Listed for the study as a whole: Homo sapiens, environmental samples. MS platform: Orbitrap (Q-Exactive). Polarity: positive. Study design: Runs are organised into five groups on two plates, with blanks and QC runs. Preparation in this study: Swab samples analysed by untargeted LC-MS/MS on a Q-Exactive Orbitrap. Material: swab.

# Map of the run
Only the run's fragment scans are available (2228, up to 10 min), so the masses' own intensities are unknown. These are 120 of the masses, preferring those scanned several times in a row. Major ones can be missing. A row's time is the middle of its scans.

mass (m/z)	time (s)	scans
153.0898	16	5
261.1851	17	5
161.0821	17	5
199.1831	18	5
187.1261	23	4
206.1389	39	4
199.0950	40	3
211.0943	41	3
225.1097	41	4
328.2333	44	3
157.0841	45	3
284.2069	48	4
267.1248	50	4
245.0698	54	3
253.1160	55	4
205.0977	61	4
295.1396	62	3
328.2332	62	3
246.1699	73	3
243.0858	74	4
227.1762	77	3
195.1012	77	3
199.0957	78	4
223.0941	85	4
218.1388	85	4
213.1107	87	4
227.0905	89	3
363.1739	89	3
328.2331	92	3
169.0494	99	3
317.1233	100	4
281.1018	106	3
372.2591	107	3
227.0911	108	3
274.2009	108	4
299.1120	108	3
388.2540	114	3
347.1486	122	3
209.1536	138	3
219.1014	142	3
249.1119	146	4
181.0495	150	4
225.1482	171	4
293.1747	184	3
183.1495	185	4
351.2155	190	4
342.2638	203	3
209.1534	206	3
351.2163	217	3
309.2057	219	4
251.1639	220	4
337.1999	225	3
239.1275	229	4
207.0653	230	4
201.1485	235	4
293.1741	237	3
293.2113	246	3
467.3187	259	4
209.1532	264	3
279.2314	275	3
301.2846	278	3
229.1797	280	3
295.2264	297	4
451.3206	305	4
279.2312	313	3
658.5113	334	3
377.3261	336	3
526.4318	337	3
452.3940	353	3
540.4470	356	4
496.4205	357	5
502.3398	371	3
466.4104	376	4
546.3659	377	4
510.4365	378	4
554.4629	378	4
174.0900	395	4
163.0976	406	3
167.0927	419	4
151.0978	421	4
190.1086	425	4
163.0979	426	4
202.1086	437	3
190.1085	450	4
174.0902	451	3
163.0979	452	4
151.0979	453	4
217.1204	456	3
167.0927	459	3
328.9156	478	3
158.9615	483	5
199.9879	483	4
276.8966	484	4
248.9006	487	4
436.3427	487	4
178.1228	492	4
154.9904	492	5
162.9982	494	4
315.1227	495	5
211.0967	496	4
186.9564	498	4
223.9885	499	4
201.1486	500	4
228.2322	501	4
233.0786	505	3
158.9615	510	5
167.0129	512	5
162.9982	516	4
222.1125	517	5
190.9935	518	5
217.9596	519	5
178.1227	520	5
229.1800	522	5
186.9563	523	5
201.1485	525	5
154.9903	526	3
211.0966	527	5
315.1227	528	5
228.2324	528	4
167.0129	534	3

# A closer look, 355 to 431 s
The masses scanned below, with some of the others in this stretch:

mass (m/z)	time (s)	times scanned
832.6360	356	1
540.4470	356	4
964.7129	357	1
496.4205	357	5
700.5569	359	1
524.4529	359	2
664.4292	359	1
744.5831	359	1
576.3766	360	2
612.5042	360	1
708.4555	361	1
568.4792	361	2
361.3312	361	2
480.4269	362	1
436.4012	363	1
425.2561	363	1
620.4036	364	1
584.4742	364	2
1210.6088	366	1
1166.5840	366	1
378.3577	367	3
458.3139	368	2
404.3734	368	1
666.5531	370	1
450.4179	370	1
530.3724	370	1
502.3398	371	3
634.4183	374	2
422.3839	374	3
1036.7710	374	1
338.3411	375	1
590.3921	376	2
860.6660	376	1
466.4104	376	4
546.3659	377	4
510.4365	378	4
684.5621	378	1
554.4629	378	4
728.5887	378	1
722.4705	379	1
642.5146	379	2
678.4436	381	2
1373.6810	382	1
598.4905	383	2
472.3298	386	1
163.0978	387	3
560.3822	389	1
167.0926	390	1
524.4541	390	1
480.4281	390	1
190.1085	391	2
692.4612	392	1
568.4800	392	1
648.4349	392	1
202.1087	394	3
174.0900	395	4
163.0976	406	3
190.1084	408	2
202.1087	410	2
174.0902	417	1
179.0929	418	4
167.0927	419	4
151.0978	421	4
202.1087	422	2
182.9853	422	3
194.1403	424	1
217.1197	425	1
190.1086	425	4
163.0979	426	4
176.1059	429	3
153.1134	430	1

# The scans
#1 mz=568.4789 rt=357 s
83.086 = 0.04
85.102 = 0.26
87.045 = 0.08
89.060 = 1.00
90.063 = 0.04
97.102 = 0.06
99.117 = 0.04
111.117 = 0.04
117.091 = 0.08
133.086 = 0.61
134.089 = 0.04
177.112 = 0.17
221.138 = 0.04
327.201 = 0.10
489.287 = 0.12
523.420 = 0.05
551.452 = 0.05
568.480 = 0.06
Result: [M+NH4]+ of C30H62O8; a weak lead is CCCCCCCCCCCCCCCCOCCOCCOCCOCCOCCOCCOCCO or something close to it. (p = 0.68). Class: Organooxygen compounds.
Peaks: 568.480 precursor; 551.452 C30H63O8+ (loss of NH3); 523.420 C28H59O8+ (loss of C2H7N); 327.201 C14H31O8+; 117.091 C6H13O2+; 99.117 C7H15+; 97.102 C7H13+; 87.045 C4H7O2+; 85.102 C6H13+

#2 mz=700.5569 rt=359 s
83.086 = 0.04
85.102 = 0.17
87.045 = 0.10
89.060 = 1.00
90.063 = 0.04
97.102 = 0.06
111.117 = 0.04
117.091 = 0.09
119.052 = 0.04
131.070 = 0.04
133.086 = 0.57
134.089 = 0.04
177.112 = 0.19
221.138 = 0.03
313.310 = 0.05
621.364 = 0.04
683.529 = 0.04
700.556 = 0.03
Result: [M+NH4]+ of C36H74O11; a weak lead is CCCCCCCCCCCCCCCCOCCOCCOCCOCCOCCOCCOCCOCCOCCOCCO or something close to it. (p = 0.51). Class: Organooxygen compounds.
Peaks: 700.556 precursor; 313.310 C20H41O2+; 177.112 C8H17O4+; 133.086 C6H13O3+; 117.091 C6H13O2+; 97.102 C7H13+; 89.060 C4H9O2+; 87.045 C4H7O2+; 85.102 C6H13+; 83.086 C6H11+

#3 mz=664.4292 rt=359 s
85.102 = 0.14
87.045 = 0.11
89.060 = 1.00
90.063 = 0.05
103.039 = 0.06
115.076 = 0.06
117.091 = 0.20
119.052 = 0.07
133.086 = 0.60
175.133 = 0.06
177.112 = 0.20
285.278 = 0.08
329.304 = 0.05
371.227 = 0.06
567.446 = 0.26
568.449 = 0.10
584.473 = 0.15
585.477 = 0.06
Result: [M+NH4]+ of C30H62O12S; a weak lead is CCCCCCCCCCCCCCOCCOCCOCCOCCOCCOCCOCCOCCOS(=O)(=O)O or something close to it. (p = 0.67). Class: Organic sulfuric acids and derivatives.
Peaks: 567.446 C30H63O9+ (loss of H3NO3S); 371.227 C16H35O9+; 329.304 C20H41O3+; 285.278 C18H37O2+; 177.112 C8H17O4+; 175.133 C9H19O3+; 133.086 C6H13O3+; 119.052 C5H11OS+; 117.091 C6H13O2+; 115.076 C6H11O2+; 103.039 C4H7O3+; 89.060 C4H9O2+; 87.045 C4H7O2+; 85.102 C6H13+

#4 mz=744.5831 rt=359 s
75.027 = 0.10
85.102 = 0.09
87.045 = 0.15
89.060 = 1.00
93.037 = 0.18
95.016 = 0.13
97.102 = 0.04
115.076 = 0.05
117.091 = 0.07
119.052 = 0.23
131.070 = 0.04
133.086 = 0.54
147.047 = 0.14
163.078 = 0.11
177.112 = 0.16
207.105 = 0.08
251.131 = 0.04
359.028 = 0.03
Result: [M+NH4]+ of C38H78O12; a weak lead is CCCCCCCCCCCCCCCCOCCOCCOCCOCCOCCOCCOCCOCCOCCOCCOCCO or something close to it. (p = 0.52). Class: Organooxygen compounds. This scan alone may not settle the call.
Candidates for C38H78O12 [M+NH4]+, with the chance of each: CCCCCCCCCCCCCCCCOCCOCCOCCOCCOCCOCCOCCOCCOCCOCCOCCO 0.40; none of these 0.60
Peaks: 177.112 C8H17O4+; 133.086 C6H13O3+; 117.091 C6H13O2+; 115.076 C6H11O2+; 89.060 C4H9O2+; 87.045 C4H7O2+; 85.102 C6H13+

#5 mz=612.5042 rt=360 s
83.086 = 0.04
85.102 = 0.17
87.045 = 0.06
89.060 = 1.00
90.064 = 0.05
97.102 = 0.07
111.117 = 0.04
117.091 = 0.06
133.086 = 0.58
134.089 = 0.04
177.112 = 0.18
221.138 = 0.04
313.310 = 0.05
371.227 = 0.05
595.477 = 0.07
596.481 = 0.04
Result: [M+NH4]+ of C32H66O9; a weak lead is CCCCCCCCCCCCCCCCOCCOCCOCCOCCOCCOCCOCCOCCO or something close to it. (p = 0.54). Class: Organooxygen compounds.
Peaks: 595.477 C32H67O9+ (loss of NH3); 371.227 C16H35O9+; 313.310 C20H41O2+; 117.091 C6H13O2+; 111.117 C8H15+; 97.102 C7H13+; 87.045 C4H7O2+; 85.102 C6H13+; 83.086 C6H11+

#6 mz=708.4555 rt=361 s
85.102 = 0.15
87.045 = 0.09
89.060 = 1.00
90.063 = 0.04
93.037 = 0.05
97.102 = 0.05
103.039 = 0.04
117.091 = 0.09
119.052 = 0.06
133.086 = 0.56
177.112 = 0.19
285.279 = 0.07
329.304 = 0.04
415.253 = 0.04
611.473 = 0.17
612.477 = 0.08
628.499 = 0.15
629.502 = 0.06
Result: Ion C32H70NO13S+, likely [M+NH4]+ of C32H66O13S; structure open. (p = 0.85).
Candidates for C32H66O13S [M+NH4]+, with the chance of each: CCCCCCCCCCCCCCOCCOCCOCCOCCOCCOCCOCCOCCOCCOS(=O)(=O)O 0.50; none of these 0.50
Peaks: 611.473 C32H67O10+ (loss of H3NO3S); 415.253 C18H39O10+; 329.304 C20H41O3+; 285.279 C18H37O2+; 177.112 C8H17O4+; 133.086 C6H13O3+; 119.052 C5H11OS+; 117.091 C6H13O2+; 103.039 C4H7O3+; 97.102 C7H13+; 93.037 C3H9OS+; 89.060 C4H9O2+; 87.045 C4H7O2+; 85.102 C6H13+

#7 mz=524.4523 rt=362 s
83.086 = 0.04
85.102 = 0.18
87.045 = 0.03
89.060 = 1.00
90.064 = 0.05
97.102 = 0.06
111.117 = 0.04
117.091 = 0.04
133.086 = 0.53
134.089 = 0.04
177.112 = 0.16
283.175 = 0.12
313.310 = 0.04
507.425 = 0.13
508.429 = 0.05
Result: [M+NH4]+ of C28H58O7; a weak lead is CCCCCCCCCCCCCCCCOCCOCCOCCOCCOCCOCCO or something close to it. (p = 0.57). Class: Organooxygen compounds.
Peaks: 507.425 C28H59O7+ (loss of NH3); 283.175 C12H27O7+; 117.091 C6H13O2+; 97.102 C7H13+; 85.102 C6H13+; 83.086 C6H11+

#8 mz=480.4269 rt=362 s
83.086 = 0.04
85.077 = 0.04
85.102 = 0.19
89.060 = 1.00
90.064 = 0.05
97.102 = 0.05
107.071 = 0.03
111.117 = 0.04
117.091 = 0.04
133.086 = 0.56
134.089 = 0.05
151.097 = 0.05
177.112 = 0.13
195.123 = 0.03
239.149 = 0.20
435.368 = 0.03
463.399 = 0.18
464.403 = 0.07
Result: [M+NH4]+ of C26H54O6; a weak lead is 2-[2-[2-[2-(2-hexadecoxyethoxy)ethoxy]ethoxy]ethoxy]ethanol, CCCCCCCCCCCCCCCCOCCOCCOCCOCCOCCO or something close to it. (p = 0.57).
Peaks: 463.399 C26H55O6+ (loss of NH3); 239.149 C10H23O6+; 151.097 C6H15O4+; 97.102 C7H13+; 85.102 C6H13+; 83.086 C6H11+

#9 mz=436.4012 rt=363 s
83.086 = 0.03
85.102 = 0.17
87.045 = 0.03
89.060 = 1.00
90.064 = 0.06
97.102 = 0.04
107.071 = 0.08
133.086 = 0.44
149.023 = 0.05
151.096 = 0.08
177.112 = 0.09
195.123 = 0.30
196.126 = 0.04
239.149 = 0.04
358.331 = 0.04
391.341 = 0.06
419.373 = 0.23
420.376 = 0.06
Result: Ion C24H54NO5+, likely [M+NH4]+ of C24H50O5; structure open. (p = 0.82).
Candidates for C24H50O5 [M+NH4]+, with the chance of each: 2-[2-[2-(2-hexadecoxyethoxy)ethoxy]ethoxy]ethanol, CCCCCCCCCCCCCCCCOCCOCCOCCOCCO 0.50; none of these 0.50
Peaks: 419.373 C24H51O5+ (loss of NH3); 391.341 C22H47O5+ (loss of C2H7N); 358.331 C21H44NO3+; 195.123 C8H19O5+; 151.096 C6H15O4+; 107.071 C4H11O3+; 97.102 C7H13+; 85.102 C6H13+

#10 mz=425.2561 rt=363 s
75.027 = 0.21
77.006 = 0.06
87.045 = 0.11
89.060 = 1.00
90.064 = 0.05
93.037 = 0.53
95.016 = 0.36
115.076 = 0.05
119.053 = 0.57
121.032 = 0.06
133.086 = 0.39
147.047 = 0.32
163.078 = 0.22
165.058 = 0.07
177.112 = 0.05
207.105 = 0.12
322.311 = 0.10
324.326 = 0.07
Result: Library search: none. Ranked ion formulas (unconfirmed): C20H41O7S+ 0.71. The first would be C20H40O7S as [M+H]+. Assuming C20H41O7S+: fragments: 207.105 C9H19O3S+, 177.112 C8H17O4+, 165.058 C6H13O3S+, 163.078 C7H15O2S+, 147.047 C6H11O2S+, 133.086 C6H13O3+, 121.032 C4H9O2S+, 119.053 C5H11OS+, 115.076 C6H11O2+, 95.016 C2H7O2S+, 93.037 C3H9OS+, 89.060 C4H9O2+, 87.045 C4H7O2+, 77.006 C2H5OS+, 75.027 C3H7S+.

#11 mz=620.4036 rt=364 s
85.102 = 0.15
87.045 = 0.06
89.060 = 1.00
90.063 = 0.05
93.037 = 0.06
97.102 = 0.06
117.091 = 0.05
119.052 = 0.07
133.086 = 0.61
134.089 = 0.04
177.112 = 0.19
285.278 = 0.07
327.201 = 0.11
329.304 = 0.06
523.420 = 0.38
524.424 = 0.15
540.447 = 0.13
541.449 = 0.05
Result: Likely CCCCCCCCCCCCCCOCCOCCOCCOCCOCCOCCOCCOS(=O)(=O)O or a close isomer (C28H58O11S, [M+NH4]+). (p = 0.71).
Peaks: 523.420 C28H59O8+ (loss of H3NO3S); 329.304 C20H41O3+; 327.201 C14H31O8+; 285.278 C18H37O2+; 177.112 C8H17O4+; 133.086 C6H13O3+; 119.052 C5H11OS+; 117.091 C6H13O2+; 97.102 C7H13+; 93.037 C3H9OS+; 89.060 C4H9O2+; 87.045 C4H7O2+; 85.102 C6H13+

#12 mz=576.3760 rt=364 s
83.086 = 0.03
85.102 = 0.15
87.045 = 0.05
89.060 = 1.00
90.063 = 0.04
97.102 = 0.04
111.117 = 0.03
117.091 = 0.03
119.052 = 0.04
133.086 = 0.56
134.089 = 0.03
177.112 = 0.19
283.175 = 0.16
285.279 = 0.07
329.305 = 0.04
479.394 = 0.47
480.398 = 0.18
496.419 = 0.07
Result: [M+NH4]+ of C26H54O10S; a weak lead is CCCCCCCCCCCCCCOCCOCCOCCOCCOCCOCCOS(=O)(=O)O or something close to it. (p = 0.54). Class: Organic sulfuric acids and derivatives.
Peaks: 479.394 C26H55O7+ (loss of H3NO3S); 285.279 C18H37O2+; 283.175 C12H27O7+; 177.112 C8H17O4+; 133.086 C6H13O3+; 97.102 C7H13+; 89.060 C4H9O2+; 87.045 C4H7O2+; 85.102 C6H13+

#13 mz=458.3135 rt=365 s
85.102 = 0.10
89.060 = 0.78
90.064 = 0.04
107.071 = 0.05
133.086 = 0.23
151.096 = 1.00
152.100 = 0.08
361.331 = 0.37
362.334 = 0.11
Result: Likely 2-[2-(2-pentadecoxyethoxy)ethoxy]ethyl hydrogen sulfate, CCCCCCCCCCCCCCCOCCOCCOCCOS(=O)(=O)O or a close isomer (C21H44O7S, [M+NH4]+). (p = 0.71). Class: Organic sulfuric acids and derivatives.
Peaks: 361.331 C21H45O4+ (loss of H3NO3S); 151.096 C6H15O4+; 133.086 C6H13O3+; 107.071 C4H11O3+; 89.060 C4H9O2+; 85.102 C6H13+

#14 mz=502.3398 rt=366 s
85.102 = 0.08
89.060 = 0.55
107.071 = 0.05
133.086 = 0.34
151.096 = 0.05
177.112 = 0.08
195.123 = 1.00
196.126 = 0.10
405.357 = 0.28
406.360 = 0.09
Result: [M+NH4]+ of C23H48O8S; a weak lead is CCCCCCCCCCCCCCCOCCOCCOCCOCCOS(=O)(=O)O or something close to it. (p = 0.64). Class: Organic sulfuric acids and derivatives.
Peaks: 405.357 C23H49O5+ (loss of H3NO3S); 195.123 C8H19O5+; 177.112 C8H17O4+; 151.096 C6H15O4+; 133.086 C6H13O3+; 107.071 C4H11O3+; 89.060 C4H9O2+; 85.102 C6H13+

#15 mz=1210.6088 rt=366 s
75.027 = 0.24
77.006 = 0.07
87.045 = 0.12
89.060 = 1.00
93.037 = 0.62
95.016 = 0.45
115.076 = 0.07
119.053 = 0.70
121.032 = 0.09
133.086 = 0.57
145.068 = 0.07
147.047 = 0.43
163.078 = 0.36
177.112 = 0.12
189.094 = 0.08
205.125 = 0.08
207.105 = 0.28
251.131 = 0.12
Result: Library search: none. No formula scored well. Low-mass fragments fit 133.086 C6H13O3+, 115.076 C6H11O2+, 89.060 C4H9O2+, 87.045 C4H7O2+. Commonly read as 133.086 (polyethylene glycol unit), 89.060 (polyethylene glycol unit), though other structures fit.

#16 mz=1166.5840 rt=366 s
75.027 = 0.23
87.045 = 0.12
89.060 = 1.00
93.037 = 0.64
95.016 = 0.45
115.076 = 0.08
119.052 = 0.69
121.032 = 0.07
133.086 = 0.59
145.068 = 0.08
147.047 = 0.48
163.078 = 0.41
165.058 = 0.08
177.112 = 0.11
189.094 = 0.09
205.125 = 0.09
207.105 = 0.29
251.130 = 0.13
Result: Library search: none. No formula scored well. Low-mass fragments fit 133.086 C6H13O3+, 115.076 C6H11O2+, 89.060 C4H9O2+, 87.045 C4H7O2+. Commonly read as 133.086 (polyethylene glycol unit), 89.060 (polyethylene glycol unit), though other structures fit.

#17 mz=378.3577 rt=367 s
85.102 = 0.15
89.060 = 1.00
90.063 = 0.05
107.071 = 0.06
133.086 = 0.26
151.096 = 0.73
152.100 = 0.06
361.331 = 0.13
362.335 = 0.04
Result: [M+NH4]+ of C21H44O4; a weak lead is 2-[2-(2-pentadecoxyethoxy)ethoxy]ethanol, CCCCCCCCCCCCCCCOCCOCCOCCO or something close to it. (p = 0.66).
Peaks: 361.331 C21H45O4+ (loss of NH3); 151.096 C6H15O4+; 107.071 C4H11O3+; 85.102 C6H13+

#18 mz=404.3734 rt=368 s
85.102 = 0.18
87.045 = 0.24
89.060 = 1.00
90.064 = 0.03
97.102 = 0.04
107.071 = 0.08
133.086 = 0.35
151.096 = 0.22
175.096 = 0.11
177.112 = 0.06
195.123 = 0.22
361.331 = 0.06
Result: Tentative composition C23H50NO4+. This ion alone may not settle the call. (p = 0.88).
Peaks: 361.331 C21H45O4+ (loss of C2H5N); 175.096 C8H15O4+; 151.096 C6H15O4+; 107.071 C4H11O3+; 97.102 C7H13+; 87.045 C4H7O2+; 85.102 C6H13+

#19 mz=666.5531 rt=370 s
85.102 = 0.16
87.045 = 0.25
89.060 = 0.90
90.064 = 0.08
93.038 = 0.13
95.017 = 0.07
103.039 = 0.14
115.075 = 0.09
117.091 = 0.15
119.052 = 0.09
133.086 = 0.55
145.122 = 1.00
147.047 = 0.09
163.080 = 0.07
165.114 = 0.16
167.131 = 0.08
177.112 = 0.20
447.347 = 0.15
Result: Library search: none. No formula scored well. Low-mass fragments fit 165.114 C8H13N4+, 145.122 C8H17O2+, 133.086 C6H13O3+, 117.091 C6H13O2+, 115.075 C6H11O2+, 103.039 C4H7O3+, 89.060 C4H9O2+, 87.045 C4H7O2+, 85.102 C6H13+. Commonly read as 133.086 (polyethylene glycol unit), 89.060 (polyethylene glycol unit), though other structures fit.

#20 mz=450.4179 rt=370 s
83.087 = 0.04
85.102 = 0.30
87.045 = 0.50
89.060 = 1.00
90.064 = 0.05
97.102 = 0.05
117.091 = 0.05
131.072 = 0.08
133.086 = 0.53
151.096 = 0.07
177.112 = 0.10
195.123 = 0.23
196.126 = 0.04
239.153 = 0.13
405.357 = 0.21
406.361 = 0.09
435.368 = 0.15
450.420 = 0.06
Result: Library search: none. No formula scored well. Low-mass fragments fit 133.086 C6H13O3+, 97.102 C7H13+, 89.060 C4H9O2+, 87.045 C4H7O2+, 85.102 C6H13+. Commonly read as 133.086 (polyethylene glycol unit), 89.060 (polyethylene glycol unit), though other structures fit.

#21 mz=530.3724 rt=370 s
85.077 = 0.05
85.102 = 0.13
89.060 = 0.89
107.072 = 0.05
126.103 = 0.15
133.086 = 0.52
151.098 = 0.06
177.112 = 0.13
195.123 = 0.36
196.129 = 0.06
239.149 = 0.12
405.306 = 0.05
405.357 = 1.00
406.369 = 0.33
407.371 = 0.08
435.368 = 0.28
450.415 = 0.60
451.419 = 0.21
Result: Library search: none. No formula scored well. Neutral losses: SO3 to 450.415. Low-mass fragments fit 133.086 C6H13O3+, 126.103 C6H12N3+, 89.060 C4H9O2+, 85.102 C6H13+, 85.077 C4H9N2+. Commonly read as 133.086 (polyethylene glycol unit), 89.060 (polyethylene glycol unit), though other structures fit.

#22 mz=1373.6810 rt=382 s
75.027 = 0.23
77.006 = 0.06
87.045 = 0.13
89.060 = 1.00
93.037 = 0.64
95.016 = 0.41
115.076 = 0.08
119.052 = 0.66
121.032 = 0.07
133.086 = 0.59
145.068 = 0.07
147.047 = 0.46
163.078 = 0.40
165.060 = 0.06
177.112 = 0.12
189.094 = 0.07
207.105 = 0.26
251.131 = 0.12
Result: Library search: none. No formula scored well. Low-mass fragments fit 133.086 C6H13O3+, 115.076 C6H11O2+, 89.060 C4H9O2+, 87.045 C4H7O2+. Commonly read as 133.086 (polyethylene glycol unit), 89.060 (polyethylene glycol unit), though other structures fit.

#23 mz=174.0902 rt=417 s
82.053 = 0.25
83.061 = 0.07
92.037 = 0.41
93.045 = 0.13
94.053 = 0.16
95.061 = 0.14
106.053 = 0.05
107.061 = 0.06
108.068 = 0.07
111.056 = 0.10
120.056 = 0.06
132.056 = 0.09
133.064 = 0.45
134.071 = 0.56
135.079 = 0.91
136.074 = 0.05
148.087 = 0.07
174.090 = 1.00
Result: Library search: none. No formula scored well. Low-mass fragments fit 134.071 C7H8N3+, 132.056 C7H6N3+, 120.056 C6H6N3+, 107.061 C6H7N2+.

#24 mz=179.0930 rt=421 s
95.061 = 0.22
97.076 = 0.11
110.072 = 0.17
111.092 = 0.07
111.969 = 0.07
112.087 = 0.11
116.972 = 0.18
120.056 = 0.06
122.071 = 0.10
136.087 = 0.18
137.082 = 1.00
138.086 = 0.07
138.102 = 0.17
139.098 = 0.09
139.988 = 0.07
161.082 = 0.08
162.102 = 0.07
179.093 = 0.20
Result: Ion C8H11N4O+, likely [M+H]+ of C8H10N4O; structure open. (p = 0.83).
Peaks: 179.093 precursor; 161.082 C8H9N4+ (loss of H2O); 137.082 C6H9N4+ (loss of C2H2O); 136.087 C7H10N3+ (loss of HNCO); 122.071 C6H8N3+ (loss of C2H3NO); 120.056 C6H6N3+ (loss of C2H5NO); 112.087 C5H10N3+ (loss of C3HNO); 111.092 C6H11N2+ (loss of C2N2O); 110.072 C5H8N3+ (loss of C3H3NO); 97.076 C5H9N2+ (loss of C3H2N2O); 95.061 C5H7N2+ (loss of C3H4N2O)

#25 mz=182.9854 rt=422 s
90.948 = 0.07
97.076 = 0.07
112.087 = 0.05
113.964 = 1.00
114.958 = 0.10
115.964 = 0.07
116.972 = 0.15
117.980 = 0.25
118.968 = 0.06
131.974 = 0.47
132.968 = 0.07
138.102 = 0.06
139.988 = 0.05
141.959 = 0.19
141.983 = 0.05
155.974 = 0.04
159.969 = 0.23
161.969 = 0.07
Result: Reads as inorganic or metal-containing ion. (p = 0.80)

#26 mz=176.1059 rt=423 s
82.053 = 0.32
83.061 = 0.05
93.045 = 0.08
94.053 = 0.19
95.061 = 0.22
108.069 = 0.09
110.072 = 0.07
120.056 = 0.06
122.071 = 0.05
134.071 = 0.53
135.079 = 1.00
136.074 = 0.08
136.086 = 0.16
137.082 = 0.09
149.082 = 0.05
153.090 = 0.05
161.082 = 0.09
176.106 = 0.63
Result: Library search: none. No formula scored well. Low-mass fragments fit 137.082 C6H9N4+, 136.086 C7H10N3+, 134.071 C7H8N3+, 122.071 C6H8N3+, 120.056 C6H6N3+.

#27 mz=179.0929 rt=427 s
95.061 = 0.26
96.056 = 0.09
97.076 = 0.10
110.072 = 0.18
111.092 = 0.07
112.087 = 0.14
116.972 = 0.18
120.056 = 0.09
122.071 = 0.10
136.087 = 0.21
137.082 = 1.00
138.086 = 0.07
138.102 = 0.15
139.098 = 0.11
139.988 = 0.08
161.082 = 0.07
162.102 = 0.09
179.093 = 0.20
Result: Ion C8H11N4O+, likely [M+H]+ of C8H10N4O; structure open. (p = 0.83).
Peaks: 179.093 precursor; 161.082 C8H9N4+ (loss of H2O); 137.082 C6H9N4+ (loss of C2H2O); 136.087 C7H10N3+ (loss of HNCO); 122.071 C6H8N3+ (loss of C2H3NO); 120.056 C6H6N3+ (loss of C2H5NO); 112.087 C5H10N3+ (loss of C3HNO); 111.092 C6H11N2+ (loss of C2N2O); 110.072 C5H8N3+ (loss of C3H3NO); 97.076 C5H9N2+ (loss of C3H2N2O); 96.056 C4H6N3+ (loss of C4H5NO); 95.061 C5H7N2+ (loss of C3H4N2O)

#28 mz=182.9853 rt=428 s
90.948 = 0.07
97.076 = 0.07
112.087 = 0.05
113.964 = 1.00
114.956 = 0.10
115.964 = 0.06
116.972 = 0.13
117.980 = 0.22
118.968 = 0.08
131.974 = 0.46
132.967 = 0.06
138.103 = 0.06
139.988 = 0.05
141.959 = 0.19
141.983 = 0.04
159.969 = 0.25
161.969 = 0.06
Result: Reads as inorganic or metal-containing ion. (p = 0.80)

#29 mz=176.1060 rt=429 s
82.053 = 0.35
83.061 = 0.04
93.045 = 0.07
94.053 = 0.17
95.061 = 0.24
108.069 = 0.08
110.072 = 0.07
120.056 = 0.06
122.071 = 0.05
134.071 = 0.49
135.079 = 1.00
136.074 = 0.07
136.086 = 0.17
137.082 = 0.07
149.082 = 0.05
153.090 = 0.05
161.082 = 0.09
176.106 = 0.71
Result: Tentative composition C11H14NO+. This scan alone may not settle the call.

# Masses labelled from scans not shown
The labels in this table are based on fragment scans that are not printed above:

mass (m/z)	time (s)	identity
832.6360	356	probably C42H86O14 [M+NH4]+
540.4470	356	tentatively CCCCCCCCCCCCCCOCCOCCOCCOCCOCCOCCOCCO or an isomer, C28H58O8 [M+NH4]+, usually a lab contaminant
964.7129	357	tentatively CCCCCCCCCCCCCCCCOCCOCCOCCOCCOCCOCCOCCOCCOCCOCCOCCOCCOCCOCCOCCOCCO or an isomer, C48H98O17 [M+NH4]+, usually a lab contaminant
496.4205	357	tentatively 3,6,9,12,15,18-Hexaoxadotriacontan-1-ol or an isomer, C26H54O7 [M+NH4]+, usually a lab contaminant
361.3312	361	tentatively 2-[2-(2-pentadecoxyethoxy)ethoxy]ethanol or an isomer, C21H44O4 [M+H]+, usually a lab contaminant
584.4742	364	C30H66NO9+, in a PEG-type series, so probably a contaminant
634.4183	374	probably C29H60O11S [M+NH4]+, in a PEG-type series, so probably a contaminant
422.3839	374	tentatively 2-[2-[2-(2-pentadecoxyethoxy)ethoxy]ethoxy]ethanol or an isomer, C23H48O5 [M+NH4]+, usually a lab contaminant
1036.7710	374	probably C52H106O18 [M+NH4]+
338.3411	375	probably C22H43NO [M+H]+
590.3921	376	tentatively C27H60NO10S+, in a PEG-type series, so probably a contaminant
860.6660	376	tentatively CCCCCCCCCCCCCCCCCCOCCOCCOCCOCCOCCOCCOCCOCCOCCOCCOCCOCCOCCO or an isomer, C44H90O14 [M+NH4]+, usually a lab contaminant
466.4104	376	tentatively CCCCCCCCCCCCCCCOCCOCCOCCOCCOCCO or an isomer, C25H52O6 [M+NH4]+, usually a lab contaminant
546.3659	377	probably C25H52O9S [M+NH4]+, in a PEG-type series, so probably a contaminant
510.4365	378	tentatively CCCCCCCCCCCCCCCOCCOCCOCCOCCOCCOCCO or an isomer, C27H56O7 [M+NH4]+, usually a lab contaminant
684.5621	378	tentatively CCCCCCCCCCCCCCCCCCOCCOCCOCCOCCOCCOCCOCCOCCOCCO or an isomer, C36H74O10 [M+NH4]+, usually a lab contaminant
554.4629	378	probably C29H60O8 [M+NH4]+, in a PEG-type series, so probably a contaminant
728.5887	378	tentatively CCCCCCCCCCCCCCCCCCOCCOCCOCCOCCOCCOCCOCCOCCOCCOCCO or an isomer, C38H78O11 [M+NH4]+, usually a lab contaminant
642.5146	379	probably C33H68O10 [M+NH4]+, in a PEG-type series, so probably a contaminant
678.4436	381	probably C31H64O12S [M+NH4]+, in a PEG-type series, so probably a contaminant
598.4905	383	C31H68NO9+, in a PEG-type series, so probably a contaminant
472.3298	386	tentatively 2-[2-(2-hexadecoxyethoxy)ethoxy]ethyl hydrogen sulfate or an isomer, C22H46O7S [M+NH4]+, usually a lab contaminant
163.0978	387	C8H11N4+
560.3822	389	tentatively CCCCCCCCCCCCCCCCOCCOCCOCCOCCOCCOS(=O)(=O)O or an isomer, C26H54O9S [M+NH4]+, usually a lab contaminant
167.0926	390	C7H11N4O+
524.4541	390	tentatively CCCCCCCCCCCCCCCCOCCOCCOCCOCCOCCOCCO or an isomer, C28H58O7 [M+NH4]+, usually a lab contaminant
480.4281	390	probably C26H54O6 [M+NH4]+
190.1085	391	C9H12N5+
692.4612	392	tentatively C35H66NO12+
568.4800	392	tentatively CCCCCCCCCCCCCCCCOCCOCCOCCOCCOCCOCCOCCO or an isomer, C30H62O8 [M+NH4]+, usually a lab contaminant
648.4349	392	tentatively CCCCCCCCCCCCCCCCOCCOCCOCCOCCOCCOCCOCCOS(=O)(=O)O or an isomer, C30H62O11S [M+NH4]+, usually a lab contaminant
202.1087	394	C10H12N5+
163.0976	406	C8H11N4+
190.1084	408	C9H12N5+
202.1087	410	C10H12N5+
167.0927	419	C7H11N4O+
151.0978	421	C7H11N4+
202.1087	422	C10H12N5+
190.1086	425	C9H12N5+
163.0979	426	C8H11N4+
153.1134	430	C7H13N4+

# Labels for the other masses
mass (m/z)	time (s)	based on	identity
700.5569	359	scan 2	tentatively CCCCCCCCCCCCCCCCOCCOCCOCCOCCOCCOCCOCCOCCOCCOCCO or an isomer, C36H74O11 [M+NH4]+, usually a lab contaminant
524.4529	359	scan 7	tentatively CCCCCCCCCCCCCCCCOCCOCCOCCOCCOCCOCCO or an isomer, C28H58O7 [M+NH4]+, usually a lab contaminant
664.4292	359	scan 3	tentatively CCCCCCCCCCCCCCOCCOCCOCCOCCOCCOCCOCCOCCOS(=O)(=O)O or an isomer, C30H62O12S [M+NH4]+, usually a lab contaminant
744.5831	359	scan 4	tentatively CCCCCCCCCCCCCCCCOCCOCCOCCOCCOCCOCCOCCOCCOCCOCCOCCO or an isomer, C38H78O12 [M+NH4]+, usually a lab contaminant
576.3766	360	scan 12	tentatively CCCCCCCCCCCCCCOCCOCCOCCOCCOCCOCCOS(=O)(=O)O or an isomer, C26H54O10S [M+NH4]+, usually a lab contaminant
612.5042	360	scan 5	tentatively CCCCCCCCCCCCCCCCOCCOCCOCCOCCOCCOCCOCCOCCO or an isomer, C32H66O9 [M+NH4]+, usually a lab contaminant
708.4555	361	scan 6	probably C32H66O13S [M+NH4]+, in a PEG-type series, so probably a contaminant
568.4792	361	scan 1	tentatively CCCCCCCCCCCCCCCCOCCOCCOCCOCCOCCOCCOCCO or an isomer, C30H62O8 [M+NH4]+, usually a lab contaminant
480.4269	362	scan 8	tentatively 2-[2-[2-[2-(2-hexadecoxyethoxy)ethoxy]ethoxy]ethoxy]ethanol or an isomer, C26H54O6 [M+NH4]+, usually a lab contaminant
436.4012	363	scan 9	probably C24H50O5 [M+NH4]+, in a PEG-type series, so probably a contaminant
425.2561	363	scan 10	unknown
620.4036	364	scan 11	likely CCCCCCCCCCCCCCOCCOCCOCCOCCOCCOCCOCCOS(=O)(=O)O or an isomer, C28H58O11S [M+NH4]+, usually a lab contaminant
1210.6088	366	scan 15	unknown
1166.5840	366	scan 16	unknown
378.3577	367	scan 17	tentatively 2-[2-(2-pentadecoxyethoxy)ethoxy]ethanol or an isomer, C21H44O4 [M+NH4]+, usually a lab contaminant
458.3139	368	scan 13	likely 2-[2-(2-pentadecoxyethoxy)ethoxy]ethyl hydrogen sulfate or an isomer, C21H44O7S [M+NH4]+, usually a lab contaminant
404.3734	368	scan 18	tentatively C23H50NO4+
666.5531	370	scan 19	unknown
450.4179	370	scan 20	unknown
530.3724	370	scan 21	unknown
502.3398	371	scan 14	tentatively CCCCCCCCCCCCCCCOCCOCCOCCOCCOS(=O)(=O)O or an isomer, C23H48O8S [M+NH4]+, usually a lab contaminant
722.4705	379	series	likely a PEG-type polymer or detergent, in a series 44.026 Da apart in neutral mass
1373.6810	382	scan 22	unknown
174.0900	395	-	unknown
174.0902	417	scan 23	unknown
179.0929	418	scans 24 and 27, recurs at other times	probably C8H10N4O [M+H]+ (perhaps background, or a peak's tail)
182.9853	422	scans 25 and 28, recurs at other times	probably an inorganic or metal-containing ion (perhaps background, or a peak's tail)
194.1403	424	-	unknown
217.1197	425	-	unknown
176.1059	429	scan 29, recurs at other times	tentatively C11H14NO+ (perhaps background, or a peak's tail)